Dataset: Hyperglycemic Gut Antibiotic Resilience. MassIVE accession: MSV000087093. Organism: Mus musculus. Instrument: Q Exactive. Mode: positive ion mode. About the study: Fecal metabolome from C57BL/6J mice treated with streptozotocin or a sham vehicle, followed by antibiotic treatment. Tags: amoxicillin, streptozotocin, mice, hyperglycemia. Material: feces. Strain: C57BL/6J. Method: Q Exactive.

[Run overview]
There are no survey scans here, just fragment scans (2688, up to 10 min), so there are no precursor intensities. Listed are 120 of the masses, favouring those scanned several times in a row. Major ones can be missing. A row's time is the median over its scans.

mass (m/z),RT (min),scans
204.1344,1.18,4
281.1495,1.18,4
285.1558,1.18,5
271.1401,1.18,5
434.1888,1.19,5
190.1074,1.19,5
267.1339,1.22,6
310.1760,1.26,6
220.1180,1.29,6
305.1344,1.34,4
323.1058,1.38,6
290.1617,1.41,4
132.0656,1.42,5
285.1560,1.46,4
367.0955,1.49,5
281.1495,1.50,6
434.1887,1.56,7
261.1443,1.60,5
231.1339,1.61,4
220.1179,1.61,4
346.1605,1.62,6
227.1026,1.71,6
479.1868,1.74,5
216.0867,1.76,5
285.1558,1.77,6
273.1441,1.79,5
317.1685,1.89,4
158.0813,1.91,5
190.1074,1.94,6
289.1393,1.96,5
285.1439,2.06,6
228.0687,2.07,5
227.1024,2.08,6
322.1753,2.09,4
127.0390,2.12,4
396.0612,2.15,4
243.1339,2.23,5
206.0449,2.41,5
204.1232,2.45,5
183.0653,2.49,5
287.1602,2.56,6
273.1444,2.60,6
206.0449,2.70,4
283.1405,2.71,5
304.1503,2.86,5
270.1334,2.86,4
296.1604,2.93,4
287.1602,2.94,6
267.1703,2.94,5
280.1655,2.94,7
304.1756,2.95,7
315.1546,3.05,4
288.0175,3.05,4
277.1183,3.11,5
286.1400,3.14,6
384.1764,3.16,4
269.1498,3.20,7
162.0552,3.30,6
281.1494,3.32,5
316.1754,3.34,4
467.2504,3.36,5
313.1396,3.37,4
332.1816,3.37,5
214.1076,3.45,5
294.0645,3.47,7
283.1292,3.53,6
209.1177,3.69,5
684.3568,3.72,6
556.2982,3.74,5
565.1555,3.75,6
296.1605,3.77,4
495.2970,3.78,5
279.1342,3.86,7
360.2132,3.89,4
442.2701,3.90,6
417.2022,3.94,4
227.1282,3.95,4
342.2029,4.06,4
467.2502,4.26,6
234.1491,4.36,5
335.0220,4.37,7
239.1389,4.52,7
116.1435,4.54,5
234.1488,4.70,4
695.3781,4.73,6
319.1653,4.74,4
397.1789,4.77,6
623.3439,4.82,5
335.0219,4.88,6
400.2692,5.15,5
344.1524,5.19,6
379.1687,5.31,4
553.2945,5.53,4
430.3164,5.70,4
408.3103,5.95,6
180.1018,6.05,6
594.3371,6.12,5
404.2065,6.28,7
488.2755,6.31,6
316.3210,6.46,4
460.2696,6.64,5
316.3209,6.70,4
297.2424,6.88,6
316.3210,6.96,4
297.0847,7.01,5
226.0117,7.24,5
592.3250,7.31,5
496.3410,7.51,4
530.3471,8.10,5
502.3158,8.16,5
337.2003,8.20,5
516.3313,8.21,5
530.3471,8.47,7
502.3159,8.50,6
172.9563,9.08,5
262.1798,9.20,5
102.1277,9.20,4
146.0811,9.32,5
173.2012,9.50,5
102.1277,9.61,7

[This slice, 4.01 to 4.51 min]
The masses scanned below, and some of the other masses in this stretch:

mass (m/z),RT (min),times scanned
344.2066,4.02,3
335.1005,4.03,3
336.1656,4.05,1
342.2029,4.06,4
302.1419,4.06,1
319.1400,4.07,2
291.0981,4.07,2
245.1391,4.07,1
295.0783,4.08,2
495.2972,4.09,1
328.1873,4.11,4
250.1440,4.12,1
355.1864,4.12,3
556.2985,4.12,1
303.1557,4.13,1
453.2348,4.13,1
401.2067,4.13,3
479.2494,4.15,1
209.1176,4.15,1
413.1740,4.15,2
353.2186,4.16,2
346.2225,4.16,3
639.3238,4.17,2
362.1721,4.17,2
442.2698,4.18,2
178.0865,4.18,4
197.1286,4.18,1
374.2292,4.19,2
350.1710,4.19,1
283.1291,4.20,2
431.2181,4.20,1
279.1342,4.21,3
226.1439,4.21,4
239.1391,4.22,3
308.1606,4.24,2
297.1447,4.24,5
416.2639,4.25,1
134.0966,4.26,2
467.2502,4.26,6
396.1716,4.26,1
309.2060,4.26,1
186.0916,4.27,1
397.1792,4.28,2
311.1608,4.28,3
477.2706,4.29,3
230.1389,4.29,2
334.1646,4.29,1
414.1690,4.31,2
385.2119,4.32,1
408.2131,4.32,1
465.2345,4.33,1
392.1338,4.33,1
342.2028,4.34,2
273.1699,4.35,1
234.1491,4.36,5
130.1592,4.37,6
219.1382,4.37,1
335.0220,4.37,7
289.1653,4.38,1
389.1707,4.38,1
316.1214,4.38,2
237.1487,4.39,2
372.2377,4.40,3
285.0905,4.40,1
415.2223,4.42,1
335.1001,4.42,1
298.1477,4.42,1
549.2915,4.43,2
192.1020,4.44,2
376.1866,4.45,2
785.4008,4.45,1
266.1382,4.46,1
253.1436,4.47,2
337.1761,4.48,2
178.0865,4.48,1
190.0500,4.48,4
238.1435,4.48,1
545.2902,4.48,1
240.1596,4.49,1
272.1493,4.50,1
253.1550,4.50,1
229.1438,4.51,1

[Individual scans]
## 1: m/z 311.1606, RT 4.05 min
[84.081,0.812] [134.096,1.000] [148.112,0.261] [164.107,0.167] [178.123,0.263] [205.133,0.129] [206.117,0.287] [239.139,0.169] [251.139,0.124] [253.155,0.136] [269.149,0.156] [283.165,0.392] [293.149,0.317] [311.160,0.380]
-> Tentative composition C15H23N2O5+. This ion alone may not settle the call. Confidence 0.57.
Peak assignments:
m/z 311.160 C15H23N2O5+ (precursor)
m/z 293.149 C15H21N2O4+
m/z 283.165 C14H23N2O4+
m/z 269.149 C13H21N2O4+
m/z 253.155 C13H21N2O3+
m/z 251.139 C13H19N2O3+
m/z 239.139 C12H19N2O3+
m/z 206.117 C12H16NO2+
m/z 205.133 C12H17N2O+
m/z 178.123 C11H16NO+
m/z 164.107 C10H14NO+
m/z 148.112 C10H14N+
m/z 134.096 C9H12N+
m/z 84.081 C5H10N+

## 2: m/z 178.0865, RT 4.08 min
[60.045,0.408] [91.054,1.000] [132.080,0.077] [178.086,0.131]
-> Composition C10H12NO2+; not identified further. Confidence 1.00.
Peak assignments:
m/z 178.086 C10H12NO2+ (precursor)
m/z 132.080 C9H10N+
m/z 91.054 C7H7+
m/z 60.045 C2H6NO+

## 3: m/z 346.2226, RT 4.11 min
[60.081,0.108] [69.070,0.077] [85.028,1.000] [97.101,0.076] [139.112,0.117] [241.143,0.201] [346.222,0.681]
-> Fragments are those of a acylcarnitine. Mass fits CAR 10:1;O2, C17H31NO6, as [M+H]+.
Peak assignments:
m/z 346.222 C17H32NO6+ (precursor)
m/z 241.143 C13H21O4+
m/z 139.112 C9H15O+
m/z 97.101 C7H13+
m/z 85.028 C4H5O2+
m/z 69.070 C5H9+
m/z 60.081 C3H10N+

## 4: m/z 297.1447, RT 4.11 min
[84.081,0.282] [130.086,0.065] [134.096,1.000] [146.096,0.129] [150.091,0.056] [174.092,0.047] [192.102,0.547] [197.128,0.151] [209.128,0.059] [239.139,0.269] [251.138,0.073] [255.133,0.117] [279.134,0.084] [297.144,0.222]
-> Composition C14H21N2O5+; not identified further. Confidence 1.00.
Peak assignments:
m/z 297.144 C14H21N2O5+ (precursor)
m/z 279.134 C14H19N2O4+
m/z 255.133 C12H19N2O4+
m/z 251.138 C13H19N2O3+
m/z 239.139 C12H19N2O3+
m/z 209.128 C11H17N2O2+
m/z 197.128 C10H17N2O2+
m/z 192.102 C11H14NO2+
m/z 174.092 C11H12NO+
m/z 150.091 C9H12NO+
m/z 146.096 C10H12N+
m/z 134.096 C9H12N+
m/z 130.086 C6H12NO2+
m/z 84.081 C5H10N+

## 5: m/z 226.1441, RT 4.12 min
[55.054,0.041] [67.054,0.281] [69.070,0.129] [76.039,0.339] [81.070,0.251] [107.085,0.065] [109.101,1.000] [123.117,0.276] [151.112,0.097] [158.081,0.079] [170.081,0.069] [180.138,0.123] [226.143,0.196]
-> Level 3: related to the [M+H-H2O]+ ion of 3-hydroxy-4-decenoic acid, CCCCCC=CC(O)CC(=O)O, with +C2H3NO (+57.0215 Da). That gives C12H20NO3+. The link is tentative.
Peak assignments:
m/z 226.143 C12H20NO3+ (precursor)
m/z 180.138 C11H18NO+
m/z 170.081 C8H12NO3+
m/z 158.081 C7H12NO3+
m/z 151.112 C10H15O+
m/z 123.117 C9H15+
m/z 109.101 C8H13+
m/z 107.085 C8H11+
m/z 81.070 C6H9+
m/z 69.070 C5H9+
m/z 67.054 C5H7+
m/z 55.054 C4H7+

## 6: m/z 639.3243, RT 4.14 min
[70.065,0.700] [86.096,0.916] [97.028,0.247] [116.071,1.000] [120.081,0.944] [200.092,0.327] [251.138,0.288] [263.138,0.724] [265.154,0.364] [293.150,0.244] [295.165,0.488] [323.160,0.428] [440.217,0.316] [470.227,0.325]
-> Likely formula C30H46N4O11 ([M+H]+, ion C30H47N4O11+). Confidence 0.96. Class: Carboxylic acids and derivatives.
Candidates for C30H46N4O11 [M+H]+, with the chance of each:
0.22 CCC(C)C(NC(=O)C(NCC(=O)C(O)C(O)C(O)CO)C(C)O)C(=O)NC(Cc1ccccc1)C(=O)N1CCCC1C(=O)O (in silico)
0.78 other
Peak assignments:
m/z 470.227 C22H34N2O9+•
m/z 323.160 C16H23N2O5+
m/z 295.165 C15H23N2O4+
m/z 293.150 C15H21N2O4+
m/z 265.154 C14H21N2O3+
m/z 263.138 C14H19N2O3+
m/z 251.138 C13H19N2O3+
m/z 200.092 C9H14NO4+
m/z 120.081 C8H10N+
m/z 116.071 C5H10NO2+
m/z 97.028 C5H5O2+
m/z 86.096 C5H12N+
m/z 70.065 C4H8N+

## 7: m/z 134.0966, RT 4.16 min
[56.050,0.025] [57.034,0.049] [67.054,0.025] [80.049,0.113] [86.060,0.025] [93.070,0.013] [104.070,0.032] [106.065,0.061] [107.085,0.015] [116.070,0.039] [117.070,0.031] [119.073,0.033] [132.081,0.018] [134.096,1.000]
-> Composition C9H12N+; not identified further. May be an in-source fragment. Confidence 0.95.
Peak assignments:
m/z 134.096 C9H12N+ (precursor)
m/z 119.073 C8H9N+•
m/z 117.070 C9H9+
m/z 107.085 C8H11+
m/z 106.065 C7H8N+
m/z 93.070 C7H9+
m/z 80.049 C5H6N+
m/z 67.054 C5H7+
m/z 56.050 C3H6N+

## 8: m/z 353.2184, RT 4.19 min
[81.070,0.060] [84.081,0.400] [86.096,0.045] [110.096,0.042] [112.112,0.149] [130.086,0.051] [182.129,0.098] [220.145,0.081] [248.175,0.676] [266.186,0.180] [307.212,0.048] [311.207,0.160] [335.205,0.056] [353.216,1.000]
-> Tentative composition C17H29N4O4+. Confidence 0.81.
Peak assignments:
m/z 353.216 C17H29N4O4+ (precursor)
m/z 311.207 C15H27N4O3+
m/z 307.212 C16H27N4O2+
m/z 266.186 C14H24N3O2+
m/z 248.175 C14H22N3O+
m/z 220.145 C12H18N3O+
m/z 182.129 C9H16N3O+
m/z 130.086 C6H12NO2+
m/z 112.112 C7H14N+
m/z 110.096 C7H12N+
m/z 86.096 C5H12N+
m/z 84.081 C5H10N+
m/z 81.070 C6H9+

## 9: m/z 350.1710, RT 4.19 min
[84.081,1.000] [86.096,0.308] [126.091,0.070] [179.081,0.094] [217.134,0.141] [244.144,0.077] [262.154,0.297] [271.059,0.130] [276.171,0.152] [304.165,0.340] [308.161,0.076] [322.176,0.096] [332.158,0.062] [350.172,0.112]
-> Composition C17H24N3O5+; not identified further. Confidence 0.94. Class: Carboxylic acids and derivatives.
Peak assignments:
m/z 350.172 C17H24N3O5+ (precursor)
m/z 322.176 C16H24N3O4+
m/z 308.161 C15H22N3O4+
m/z 304.165 C16H22N3O3+
m/z 276.171 C15H22N3O2+
m/z 262.154 C14H20N3O2+
m/z 244.144 C14H18N3O+
m/z 217.134 C13H17N2O+
m/z 179.081 C9H11N2O2+
m/z 126.091 C7H12NO+
m/z 86.096 C5H12N+
m/z 84.081 C5H10N+

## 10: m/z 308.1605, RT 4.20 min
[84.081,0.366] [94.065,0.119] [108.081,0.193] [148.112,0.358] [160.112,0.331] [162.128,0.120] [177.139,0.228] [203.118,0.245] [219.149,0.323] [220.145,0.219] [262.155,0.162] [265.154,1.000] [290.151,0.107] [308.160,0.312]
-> Composition C15H22N3O4+; not identified further. Confidence 0.93. Class: Carboxylic acids and derivatives.
Peak assignments:
m/z 308.160 C15H22N3O4+ (precursor)
m/z 290.151 C15H20N3O3+
m/z 265.154 C14H21N2O3+
m/z 262.155 C14H20N3O2+
m/z 220.145 C12H18N3O+
m/z 219.149 C13H19N2O+
m/z 203.118 C12H15N2O+
m/z 177.139 C11H17N2+
m/z 162.128 C11H16N+
m/z 160.112 C11H14N+
m/z 148.112 C10H14N+
m/z 108.081 C7H10N+
m/z 94.065 C6H8N+
m/z 84.081 C5H10N+

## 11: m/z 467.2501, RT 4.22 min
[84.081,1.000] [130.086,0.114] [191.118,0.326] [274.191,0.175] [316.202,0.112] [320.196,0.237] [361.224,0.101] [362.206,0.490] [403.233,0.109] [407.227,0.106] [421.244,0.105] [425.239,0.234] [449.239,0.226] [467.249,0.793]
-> Likely formula C22H34N4O7 ([M+H]+, ion C22H35N4O7+). Confidence 0.94. Class: Carboxylic acids and derivatives.
Peak assignments:
m/z 467.249 C22H35N4O7+ (precursor)
m/z 449.239 C22H33N4O6+
m/z 425.239 C20H33N4O6+
m/z 421.244 C21H33N4O5+
m/z 407.227 C20H31N4O5+
m/z 403.233 C21H31N4O4+
m/z 362.206 C19H28N3O4+
m/z 361.224 C19H29N4O3+
m/z 320.196 C17H26N3O3+
m/z 316.202 C18H26N3O2+
m/z 274.191 C16H24N3O+
m/z 191.118 C11H15N2O+
m/z 130.086 C6H12NO2+
m/z 84.081 C5H10N+

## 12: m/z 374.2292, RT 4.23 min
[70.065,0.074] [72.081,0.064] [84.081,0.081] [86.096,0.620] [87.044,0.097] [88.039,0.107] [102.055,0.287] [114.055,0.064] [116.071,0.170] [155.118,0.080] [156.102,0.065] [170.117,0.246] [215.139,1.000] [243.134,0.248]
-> Likely formula C17H31N3O6 ([M+H]+, ion C17H32N3O6+). Confidence 0.97. Class: Polypeptides.
Peak assignments:
m/z 243.134 C11H19N2O4+
m/z 215.139 C10H19N2O3+
m/z 170.117 C9H16NO2+
m/z 156.102 C8H14NO2+
m/z 155.118 C8H15N2O+
m/z 116.071 C5H10NO2+
m/z 114.055 C5H8NO2+
m/z 102.055 C4H8NO2+
m/z 88.039 C3H6NO2+
m/z 87.044 C4H7O2+
m/z 86.096 C5H12N+
m/z 84.081 C5H10N+
m/z 72.081 C4H10N+
m/z 70.065 C4H8N+

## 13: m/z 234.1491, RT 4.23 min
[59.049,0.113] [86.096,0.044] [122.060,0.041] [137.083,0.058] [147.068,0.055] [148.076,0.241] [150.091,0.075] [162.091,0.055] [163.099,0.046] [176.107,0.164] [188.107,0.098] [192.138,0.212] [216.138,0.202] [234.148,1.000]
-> Composition C14H20NO2+; not identified further. Confidence 0.97.
Peak assignments:
m/z 234.148 C14H20NO2+ (precursor)
m/z 216.138 C14H18NO+
m/z 192.138 C12H18NO+
m/z 188.107 C12H14NO+
m/z 176.107 C11H14NO+
m/z 163.099 C10H13NO+•
m/z 162.091 C10H12NO+
m/z 150.091 C9H12NO+
m/z 148.076 C9H10NO+
m/z 147.068 C9H9NO+•
m/z 137.083 C8H11NO+•
m/z 122.060 C7H8NO+
m/z 86.096 C5H12N+
m/z 59.049 C3H7O+

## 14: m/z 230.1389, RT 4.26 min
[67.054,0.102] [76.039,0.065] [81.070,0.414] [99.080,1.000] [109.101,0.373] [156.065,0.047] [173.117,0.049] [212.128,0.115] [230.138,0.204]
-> Composition C11H20NO4+; not identified further. Confidence 1.00. Class: Carboxylic acids and derivatives.
Peak assignments:
m/z 230.138 C11H20NO4+ (precursor)
m/z 212.128 C11H18NO3+
m/z 173.117 C9H17O3+
m/z 156.065 C7H10NO3+
m/z 109.101 C8H13+
m/z 99.080 C6H11O+
m/z 81.070 C6H9+
m/z 76.039 C2H6NO2+
m/z 67.054 C5H7+

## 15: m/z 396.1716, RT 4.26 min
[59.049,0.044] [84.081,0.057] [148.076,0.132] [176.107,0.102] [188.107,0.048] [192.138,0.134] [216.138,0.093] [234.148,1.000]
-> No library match. Candidate ion formulas, none certain: C24H27ClNO2+ 0.16. By mass alone: 84.081 C5H10N+.

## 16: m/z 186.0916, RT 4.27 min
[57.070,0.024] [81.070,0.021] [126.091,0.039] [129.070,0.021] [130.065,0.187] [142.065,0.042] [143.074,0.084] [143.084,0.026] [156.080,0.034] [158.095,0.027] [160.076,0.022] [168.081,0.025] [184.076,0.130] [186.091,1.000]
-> Level 4: C12H11NO | [M+H]+.
Peak assignments:
m/z 186.091 C12H12NO+ (precursor)
m/z 168.081 C12H10N+
m/z 160.076 C10H10NO+
m/z 158.095 C11H12N+
m/z 156.080 C11H10N+
m/z 143.074 C10H9N+•
m/z 142.065 C10H8N+
m/z 130.065 C9H8N+
m/z 129.070 C10H9+
m/z 81.070 C6H9+

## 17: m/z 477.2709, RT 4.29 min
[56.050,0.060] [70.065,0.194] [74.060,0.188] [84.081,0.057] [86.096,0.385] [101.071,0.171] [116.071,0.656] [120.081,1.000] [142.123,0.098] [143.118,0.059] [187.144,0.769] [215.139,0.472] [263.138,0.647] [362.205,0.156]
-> Likely formula C24H36N4O6 ([M+H]+, ion C24H37N4O6+). Confidence 1.00. Class: Polypeptides.
Candidates for C24H36N4O6 [M+H]+, with the chance of each:
0.19 CCC(C)C(NC(=O)C(N)C(C)O)C(=O)NC(Cc1ccccc1)C(=O)N1CCCC1C(=O)O (in silico)
0.03 CC(C)CC(NC(=O)C(N)C(C)O)C(=O)NC(Cc1ccccc1)C(=O)N1CCCC1C(=O)O (in silico)
0.78 other
Peak assignments:
m/z 362.205 C19H28N3O4+
m/z 263.138 C14H19N2O3+
m/z 215.139 C10H19N2O3+
m/z 187.144 C9H19N2O2+
m/z 143.118 C7H15N2O+
m/z 142.123 C8H16NO+
m/z 120.081 C8H10N+
m/z 116.071 C5H10NO2+
m/z 101.071 C4H9N2O+
m/z 86.096 C5H12N+
m/z 84.081 C5H10N+
m/z 74.060 C3H8NO+
m/z 70.065 C4H8N+
m/z 56.050 C3H6N+

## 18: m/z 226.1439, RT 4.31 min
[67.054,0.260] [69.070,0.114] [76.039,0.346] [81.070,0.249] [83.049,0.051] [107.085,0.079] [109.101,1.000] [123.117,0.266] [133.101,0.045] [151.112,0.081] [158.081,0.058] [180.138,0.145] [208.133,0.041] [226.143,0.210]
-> Level 3: related to the [M+H-H2O]+ ion of 3-hydroxy-4-decenoic acid, CCCCCC=CC(O)CC(=O)O, with +C2H3NO (+57.0215 Da). That gives C12H20NO3+. The formula is firmer than the structure.
Peak assignments:
m/z 226.143 C12H20NO3+ (precursor)
m/z 208.133 C12H18NO2+
m/z 180.138 C11H18NO+
m/z 158.081 C7H12NO3+
m/z 151.112 C10H15O+
m/z 133.101 C10H13+
m/z 123.117 C9H15+
m/z 109.101 C8H13+
m/z 107.085 C8H11+
m/z 83.049 C5H7O+
m/z 81.070 C6H9+
m/z 69.070 C5H9+
m/z 67.054 C5H7+

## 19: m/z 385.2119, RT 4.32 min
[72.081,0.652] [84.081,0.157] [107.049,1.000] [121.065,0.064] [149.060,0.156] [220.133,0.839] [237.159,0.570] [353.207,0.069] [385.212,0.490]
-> Composition C22H29N2O4+; not identified further. Confidence 0.92.
Peak assignments:
m/z 385.212 C22H29N2O4+ (precursor)
m/z 237.159 C13H21N2O2+
m/z 220.133 C13H18NO2+
m/z 149.060 C9H9O2+
m/z 121.065 C8H9O+
m/z 107.049 C7H7O+
m/z 84.081 C5H10N+
m/z 72.081 C4H10N+

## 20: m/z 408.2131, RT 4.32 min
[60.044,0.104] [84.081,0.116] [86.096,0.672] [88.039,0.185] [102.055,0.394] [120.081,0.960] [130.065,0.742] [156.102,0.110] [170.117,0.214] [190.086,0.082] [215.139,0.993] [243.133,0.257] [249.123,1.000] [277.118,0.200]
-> Likely formula C20H29N3O6 ([M+H]+, ion C20H30N3O6+). Confidence 0.99. Class: Polypeptides.
Peak assignments:
m/z 277.118 C14H17N2O4+
m/z 249.123 C13H17N2O3+
m/z 243.133 C11H19N2O4+
m/z 215.139 C10H19N2O3+
m/z 190.086 C11H12NO2+
m/z 170.117 C9H16NO2+
m/z 156.102 C8H14NO2+
m/z 130.065 C9H8N+
m/z 120.081 C8H10N+
m/z 102.055 C4H8NO2+
m/z 88.039 C3H6NO2+
m/z 86.096 C5H12N+
m/z 84.081 C5H10N+
m/z 60.044 C2H6NO+

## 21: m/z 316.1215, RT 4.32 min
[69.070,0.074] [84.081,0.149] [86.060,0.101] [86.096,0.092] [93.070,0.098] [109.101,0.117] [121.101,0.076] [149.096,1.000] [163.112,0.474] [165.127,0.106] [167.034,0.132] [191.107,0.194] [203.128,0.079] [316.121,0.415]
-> Composition C14H22NO5S+; not identified further. Confidence 0.98.
Peak assignments:
m/z 316.121 C14H22NO5S+ (precursor)
m/z 203.128 C10H19O4+
m/z 191.107 C12H15O2+
m/z 167.034 C8H7O4+
m/z 165.127 C11H17O+
m/z 163.112 C11H15O+
m/z 149.096 C10H13O+
m/z 121.101 C9H13+
m/z 109.101 C8H13+
m/z 93.070 C7H9+
m/z 86.096 C5H12N+
m/z 86.060 C4H8NO+
m/z 84.081 C5H10N+
m/z 69.070 C5H9+

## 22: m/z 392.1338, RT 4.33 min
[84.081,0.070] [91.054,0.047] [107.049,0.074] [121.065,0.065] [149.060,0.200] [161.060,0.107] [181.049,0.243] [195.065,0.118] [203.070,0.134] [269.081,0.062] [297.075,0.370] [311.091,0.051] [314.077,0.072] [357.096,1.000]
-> Likely formula C19H18O8 ([M+NH4]+, ion C19H22NO8+). Confidence 0.95.
Peak assignments:
m/z 357.096 C19H17O7+
m/z 311.091 C18H15O5+
m/z 297.075 C17H13O5+
m/z 269.081 C16H13O4+
m/z 203.070 C12H11O3+
m/z 195.065 C10H11O4+
m/z 181.049 C9H9O4+
m/z 161.060 C10H9O2+
m/z 149.060 C9H9O2+
m/z 121.065 C8H9O+
m/z 107.049 C7H7O+
m/z 91.054 C7H7+

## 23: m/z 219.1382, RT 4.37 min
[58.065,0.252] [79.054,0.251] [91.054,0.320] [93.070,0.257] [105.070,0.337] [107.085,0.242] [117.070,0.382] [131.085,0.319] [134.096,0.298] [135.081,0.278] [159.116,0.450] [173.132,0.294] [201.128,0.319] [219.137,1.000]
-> Composition C14H19O2+; not identified further. Confidence 1.00.
Peak assignments:
m/z 219.137 C14H19O2+ (precursor)
m/z 201.128 C14H17O+
m/z 173.132 C13H17+
m/z 159.116 C12H15+
m/z 135.081 C9H11O+
m/z 131.085 C10H11+
m/z 117.070 C9H9+
m/z 107.085 C8H11+
m/z 105.070 C8H9+
m/z 93.070 C7H9+
m/z 91.054 C7H7+
m/z 79.054 C6H7+

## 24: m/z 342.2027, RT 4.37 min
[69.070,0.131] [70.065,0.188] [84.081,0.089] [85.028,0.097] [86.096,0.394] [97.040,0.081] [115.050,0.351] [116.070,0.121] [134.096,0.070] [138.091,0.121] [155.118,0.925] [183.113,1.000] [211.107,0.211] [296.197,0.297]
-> Composition C16H28N3O5+; not identified further. Confidence 0.94. Class: Carboxylic acids and derivatives.
Peak assignments:
m/z 296.197 C15H26N3O3+
m/z 211.107 C10H15N2O3+
m/z 183.113 C9H15N2O2+
m/z 155.118 C8H15N2O+
m/z 138.091 C8H12NO+
m/z 134.096 C9H12N+
m/z 116.070 C5H10NO2+
m/z 115.050 C4H7N2O2+
m/z 97.040 C4H5N2O+
m/z 86.096 C5H12N+
m/z 85.028 C4H5O2+
m/z 84.081 C5H10N+
m/z 70.065 C4H8N+
m/z 69.070 C5H9+

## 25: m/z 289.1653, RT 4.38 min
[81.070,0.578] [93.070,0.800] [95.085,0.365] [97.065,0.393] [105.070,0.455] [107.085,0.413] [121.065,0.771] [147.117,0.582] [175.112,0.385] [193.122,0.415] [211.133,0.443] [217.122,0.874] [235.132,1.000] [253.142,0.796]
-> Likely formula C14H24O6 ([M+H]+, ion C14H25O6+). Confidence 0.97.
Candidates for C14H24O6 [M+H]+, with the chance of each:
0.30 3,10-dihydroxy-4,9-dimethyldodec-6-enedioic acid, CC(CC=CCC(C)C(O)CC(=O)O)C(O)CC(=O)O
0.70 other
Peak assignments:
m/z 253.142 C14H21O4+
m/z 235.132 C14H19O3+
m/z 217.122 C14H17O2+
m/z 211.133 C12H19O3+
m/z 193.122 C12H17O2+
m/z 175.112 C12H15O+
m/z 147.117 C11H15+
m/z 121.065 C8H9O+
m/z 107.085 C8H11+
m/z 105.070 C8H9+
m/z 97.065 C6H9O+
m/z 95.085 C7H11+
m/z 93.070 C7H9+
m/z 81.070 C6H9+

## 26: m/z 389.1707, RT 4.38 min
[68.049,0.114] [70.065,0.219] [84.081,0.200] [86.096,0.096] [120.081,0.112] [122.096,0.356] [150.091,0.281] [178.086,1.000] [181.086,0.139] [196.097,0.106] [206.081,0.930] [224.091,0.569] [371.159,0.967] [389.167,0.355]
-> Composition C20H25N2O6+; not identified further. Confidence 0.91.
Peak assignments:
m/z 389.167 C20H25N2O6+ (precursor)
m/z 371.159 C20H23N2O5+
m/z 224.091 C11H14NO4+
m/z 206.081 C11H12NO3+
m/z 196.097 C10H14NO3+
m/z 181.086 C10H13O3+
m/z 178.086 C10H12NO2+
m/z 150.091 C9H12NO+
m/z 122.096 C8H12N+
m/z 120.081 C8H10N+
m/z 86.096 C5H12N+
m/z 84.081 C5H10N+
m/z 70.065 C4H8N+
m/z 68.049 C4H6N+

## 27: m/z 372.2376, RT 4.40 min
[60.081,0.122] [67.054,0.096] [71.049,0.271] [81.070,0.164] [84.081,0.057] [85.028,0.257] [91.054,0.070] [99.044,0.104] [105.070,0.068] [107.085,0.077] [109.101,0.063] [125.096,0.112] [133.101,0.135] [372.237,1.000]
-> acylcarnitine; CAR 12:2;O2; C19H33NO6; [M+H]+.
Peak assignments:
m/z 372.237 C19H34NO6+ (precursor)
m/z 133.101 C10H13+
m/z 125.096 C8H13O+
m/z 109.101 C8H13+
m/z 107.085 C8H11+
m/z 105.070 C8H9+
m/z 99.044 C5H7O2+
m/z 91.054 C7H7+
m/z 85.028 C4H5O2+
m/z 84.081 C5H10N+
m/z 81.070 C6H9+
m/z 71.049 C4H7O+
m/z 67.054 C5H7+
m/z 60.081 C3H10N+

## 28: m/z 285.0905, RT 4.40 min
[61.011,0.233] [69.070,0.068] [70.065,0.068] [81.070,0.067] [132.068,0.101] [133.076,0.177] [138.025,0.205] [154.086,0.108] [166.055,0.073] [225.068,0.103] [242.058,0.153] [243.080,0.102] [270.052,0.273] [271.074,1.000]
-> Likely formula C12H16N2O4S ([M+H]+, ion C12H17N2O4S+). Confidence 0.96.
Candidates for C12H16N2O4S [M+H]+, with the chance of each:
0.21 COC(=O)c1ccc(NC(CCSC)C(=O)O)cn1 (in silico)
0.79 other
Peak assignments:
m/z 271.074 C11H15N2O4S+
m/z 243.080 C10H15N2O3S+
m/z 225.068 C10H13N2O2S+
m/z 154.086 C8H12NO2+
m/z 138.025 C6H6N2S+•
m/z 133.076 C8H9N2+
m/z 132.068 C8H8N2+•
m/z 81.070 C6H9+
m/z 70.065 C4H8N+
m/z 69.070 C5H9+
m/z 61.011 C2H5S+

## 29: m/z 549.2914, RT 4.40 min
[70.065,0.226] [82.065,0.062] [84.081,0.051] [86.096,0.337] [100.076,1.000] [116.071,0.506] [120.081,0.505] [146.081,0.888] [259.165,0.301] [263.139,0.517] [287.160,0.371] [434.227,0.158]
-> Likely formula C27H40N4O8 ([M+H]+, ion C27H41N4O8+). Confidence 0.98.
Peak assignments:
m/z 434.227 C22H32N3O6+
m/z 287.160 C13H23N2O5+
m/z 263.139 C14H19N2O3+
m/z 259.165 C12H23N2O4+
m/z 146.081 C6H12NO3+
m/z 120.081 C8H10N+
m/z 116.071 C5H10NO2+
m/z 100.076 C5H10NO+
m/z 86.096 C5H12N+
m/z 84.081 C5H10N+
m/z 82.065 C5H8N+
m/z 70.065 C4H8N+

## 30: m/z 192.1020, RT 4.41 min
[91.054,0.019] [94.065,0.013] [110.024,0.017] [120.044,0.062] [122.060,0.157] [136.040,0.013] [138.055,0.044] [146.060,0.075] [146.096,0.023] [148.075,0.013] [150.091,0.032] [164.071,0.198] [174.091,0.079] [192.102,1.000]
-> Composition C11H14NO2+; not identified further. Confidence 1.00.
Peak assignments:
m/z 192.102 C11H14NO2+ (precursor)
m/z 174.091 C11H12NO+
m/z 164.071 C9H10NO2+
m/z 150.091 C9H12NO+
m/z 148.075 C9H10NO+
m/z 146.096 C10H12N+
m/z 146.060 C9H8NO+
m/z 138.055 C7H8NO2+
m/z 136.040 C7H6NO2+
m/z 122.060 C7H8NO+
m/z 120.044 C7H6NO+
m/z 110.024 C5H4NO2+
m/z 94.065 C6H8N+
m/z 91.054 C7H7+

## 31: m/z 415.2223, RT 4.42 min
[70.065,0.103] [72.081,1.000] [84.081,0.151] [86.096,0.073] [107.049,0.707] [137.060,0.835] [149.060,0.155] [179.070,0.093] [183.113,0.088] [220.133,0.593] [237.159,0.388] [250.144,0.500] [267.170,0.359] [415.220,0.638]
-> Likely formula C23H30N2O5 ([M+H]+, ion C23H31N2O5+). Confidence 0.96. Class: Phenols.
Candidates for C23H30N2O5 [M+H]+, with the chance of each:
0.21 COc1cc(CCC(=O)NCCCCNC(=O)CCc2ccc(O)cc2)ccc1O (in silico)
0.79 other
Peak assignments:
m/z 415.220 C23H31N2O5+ (precursor)
m/z 267.170 C14H23N2O3+
m/z 250.144 C14H20NO3+
m/z 237.159 C13H21N2O2+
m/z 220.133 C13H18NO2+
m/z 183.113 C9H15N2O2+
m/z 179.070 C10H11O3+
m/z 149.060 C9H9O2+
m/z 137.060 C8H9O2+
m/z 107.049 C7H7O+
m/z 86.096 C5H12N+
m/z 84.081 C5H10N+
m/z 72.081 C4H10N+
m/z 70.065 C4H8N+

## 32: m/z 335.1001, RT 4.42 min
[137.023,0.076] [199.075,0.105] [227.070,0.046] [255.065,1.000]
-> Likely formula C14H20N2O5 ([M+K]+, ion C14H20KN2O5+). Confidence 0.83. Class: Carboxylic acids and derivatives. This ion alone may not settle the call.
Peak assignments:
m/z 255.065 C13H14KNO2+•
m/z 227.070 C14H11O3+
m/z 199.075 C13H11O2+
m/z 137.023 C7H5O3+

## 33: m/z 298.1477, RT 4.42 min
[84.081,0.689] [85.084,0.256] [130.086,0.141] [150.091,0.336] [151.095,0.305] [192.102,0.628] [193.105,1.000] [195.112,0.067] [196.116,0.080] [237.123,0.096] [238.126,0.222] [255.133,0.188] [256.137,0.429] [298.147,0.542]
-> Composition C14H21N2O5+; not identified further. What was isolated is the M+1 isotope of that ion.

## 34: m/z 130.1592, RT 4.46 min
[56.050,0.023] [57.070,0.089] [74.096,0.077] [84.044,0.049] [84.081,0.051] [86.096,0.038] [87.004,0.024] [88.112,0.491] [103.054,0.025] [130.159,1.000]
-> Composition C8H20N+; not identified further. Confidence 1.00.
Peak assignments:
m/z 130.159 C8H20N+ (precursor)
m/z 88.112 C5H14N+
m/z 86.096 C5H12N+
m/z 74.096 C4H12N+
m/z 57.070 C4H9+

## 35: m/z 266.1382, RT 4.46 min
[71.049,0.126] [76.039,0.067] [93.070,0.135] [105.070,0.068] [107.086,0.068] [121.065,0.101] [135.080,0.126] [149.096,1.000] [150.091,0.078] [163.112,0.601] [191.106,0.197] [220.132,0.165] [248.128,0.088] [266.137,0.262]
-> Composition C14H20NO4+; not identified further. Confidence 0.99. Class: Carboxylic acids and derivatives.
Peak assignments:
m/z 266.137 C14H20NO4+ (precursor)
m/z 248.128 C14H18NO3+
m/z 220.132 C13H18NO2+
m/z 191.106 C12H15O2+
m/z 163.112 C11H15O+
m/z 150.091 C9H12NO+
m/z 149.096 C10H13O+
m/z 135.080 C9H11O+
m/z 121.065 C8H9O+
m/z 107.086 C8H11+
m/z 105.070 C8H9+
m/z 93.070 C7H9+
m/z 76.039 C2H6NO2+
m/z 71.049 C4H7O+

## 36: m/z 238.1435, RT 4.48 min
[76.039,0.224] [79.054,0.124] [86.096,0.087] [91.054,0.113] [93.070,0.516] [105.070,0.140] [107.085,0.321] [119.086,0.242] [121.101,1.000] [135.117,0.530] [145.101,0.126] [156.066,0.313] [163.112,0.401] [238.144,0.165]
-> Composition C13H20NO3+; not identified further. Confidence 0.99.
Peak assignments:
m/z 238.144 C13H20NO3+ (precursor)
m/z 163.112 C11H15O+
m/z 156.066 C7H10NO3+
m/z 145.101 C11H13+
m/z 135.117 C10H15+
m/z 121.101 C9H13+
m/z 119.086 C9H11+
m/z 107.085 C8H11+
m/z 105.070 C8H9+
m/z 93.070 C7H9+
m/z 91.054 C7H7+
m/z 86.096 C5H12N+
m/z 79.054 C6H7+
m/z 76.039 C2H6NO2+

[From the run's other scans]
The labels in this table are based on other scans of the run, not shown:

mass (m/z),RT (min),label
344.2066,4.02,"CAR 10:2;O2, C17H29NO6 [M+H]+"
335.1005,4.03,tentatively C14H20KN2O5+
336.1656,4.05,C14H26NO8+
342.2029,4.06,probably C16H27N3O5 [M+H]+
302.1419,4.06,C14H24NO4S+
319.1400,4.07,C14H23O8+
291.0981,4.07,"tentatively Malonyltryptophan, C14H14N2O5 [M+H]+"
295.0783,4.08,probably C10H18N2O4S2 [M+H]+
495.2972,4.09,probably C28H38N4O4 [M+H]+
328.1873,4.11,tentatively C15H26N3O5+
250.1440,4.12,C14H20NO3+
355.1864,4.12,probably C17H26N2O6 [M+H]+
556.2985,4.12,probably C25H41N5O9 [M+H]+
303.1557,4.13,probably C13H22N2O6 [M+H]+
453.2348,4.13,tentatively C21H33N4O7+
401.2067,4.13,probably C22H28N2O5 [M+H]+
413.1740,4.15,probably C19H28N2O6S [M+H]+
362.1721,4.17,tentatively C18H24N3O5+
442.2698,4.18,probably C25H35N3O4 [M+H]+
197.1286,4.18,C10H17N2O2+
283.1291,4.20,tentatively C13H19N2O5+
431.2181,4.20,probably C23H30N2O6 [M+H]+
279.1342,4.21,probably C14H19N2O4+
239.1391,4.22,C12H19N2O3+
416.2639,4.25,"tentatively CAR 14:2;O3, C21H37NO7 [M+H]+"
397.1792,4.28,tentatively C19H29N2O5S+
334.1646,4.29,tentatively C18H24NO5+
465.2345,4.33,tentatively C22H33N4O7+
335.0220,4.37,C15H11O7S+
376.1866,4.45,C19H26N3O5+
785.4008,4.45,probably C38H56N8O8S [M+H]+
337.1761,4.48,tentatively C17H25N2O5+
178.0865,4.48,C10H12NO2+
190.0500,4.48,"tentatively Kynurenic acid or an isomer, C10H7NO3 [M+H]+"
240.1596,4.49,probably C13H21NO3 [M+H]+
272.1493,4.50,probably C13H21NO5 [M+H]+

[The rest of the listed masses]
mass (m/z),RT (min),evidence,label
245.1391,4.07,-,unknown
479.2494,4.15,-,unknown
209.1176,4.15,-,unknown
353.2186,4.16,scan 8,tentatively C17H29N4O4+
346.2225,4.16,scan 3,"CAR 10:1;O2, C17H31NO6 [M+H]+"
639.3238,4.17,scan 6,probably C30H46N4O11 [M+H]+
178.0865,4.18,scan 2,C10H12NO2+
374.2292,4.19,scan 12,probably C17H31N3O6 [M+H]+
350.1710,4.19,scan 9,C17H24N3O5+
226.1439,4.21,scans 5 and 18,C12H20NO3+
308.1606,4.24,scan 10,C15H22N3O4+
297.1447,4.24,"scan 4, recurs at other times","C14H21N2O5+ (perhaps background, or a peak's tail)"
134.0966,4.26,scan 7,C9H12N+
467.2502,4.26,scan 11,probably C22H34N4O7 [M+H]+
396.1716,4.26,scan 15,unknown
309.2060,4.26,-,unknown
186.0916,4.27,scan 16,probably C12H11NO [M+H]+
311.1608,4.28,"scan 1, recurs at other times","tentatively C15H23N2O5+ (perhaps background, or a peak's tail)"
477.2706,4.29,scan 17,probably C24H36N4O6 [M+H]+
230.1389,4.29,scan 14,C11H20NO4+
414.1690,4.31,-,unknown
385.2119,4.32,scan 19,C22H29N2O4+
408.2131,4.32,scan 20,probably C20H29N3O6 [M+H]+
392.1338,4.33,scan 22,probably C19H18O8 [M+NH4]+
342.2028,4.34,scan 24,C16H28N3O5+
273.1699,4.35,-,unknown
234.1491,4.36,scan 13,C14H20NO2+
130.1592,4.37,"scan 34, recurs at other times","C8H20N+ (perhaps background, or a peak's tail)"
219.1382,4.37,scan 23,C14H19O2+
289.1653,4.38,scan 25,probably C14H24O6 [M+H]+
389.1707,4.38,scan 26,C20H25N2O6+
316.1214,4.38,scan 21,C14H22NO5S+
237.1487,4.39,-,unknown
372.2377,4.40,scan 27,"CAR 12:2;O2, C19H33NO6 [M+H]+"
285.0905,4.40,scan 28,probably C12H16N2O4S [M+H]+
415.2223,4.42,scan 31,probably C23H30N2O5 [M+H]+
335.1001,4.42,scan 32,probably C14H20N2O5 [M+K]+
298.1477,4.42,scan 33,perhaps an isotope peak of C14H21N2O5+
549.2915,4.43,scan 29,probably C27H40N4O8 [M+H]+
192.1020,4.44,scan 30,C11H14NO2+
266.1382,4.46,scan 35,C14H20NO4+
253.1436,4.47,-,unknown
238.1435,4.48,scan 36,C13H20NO3+
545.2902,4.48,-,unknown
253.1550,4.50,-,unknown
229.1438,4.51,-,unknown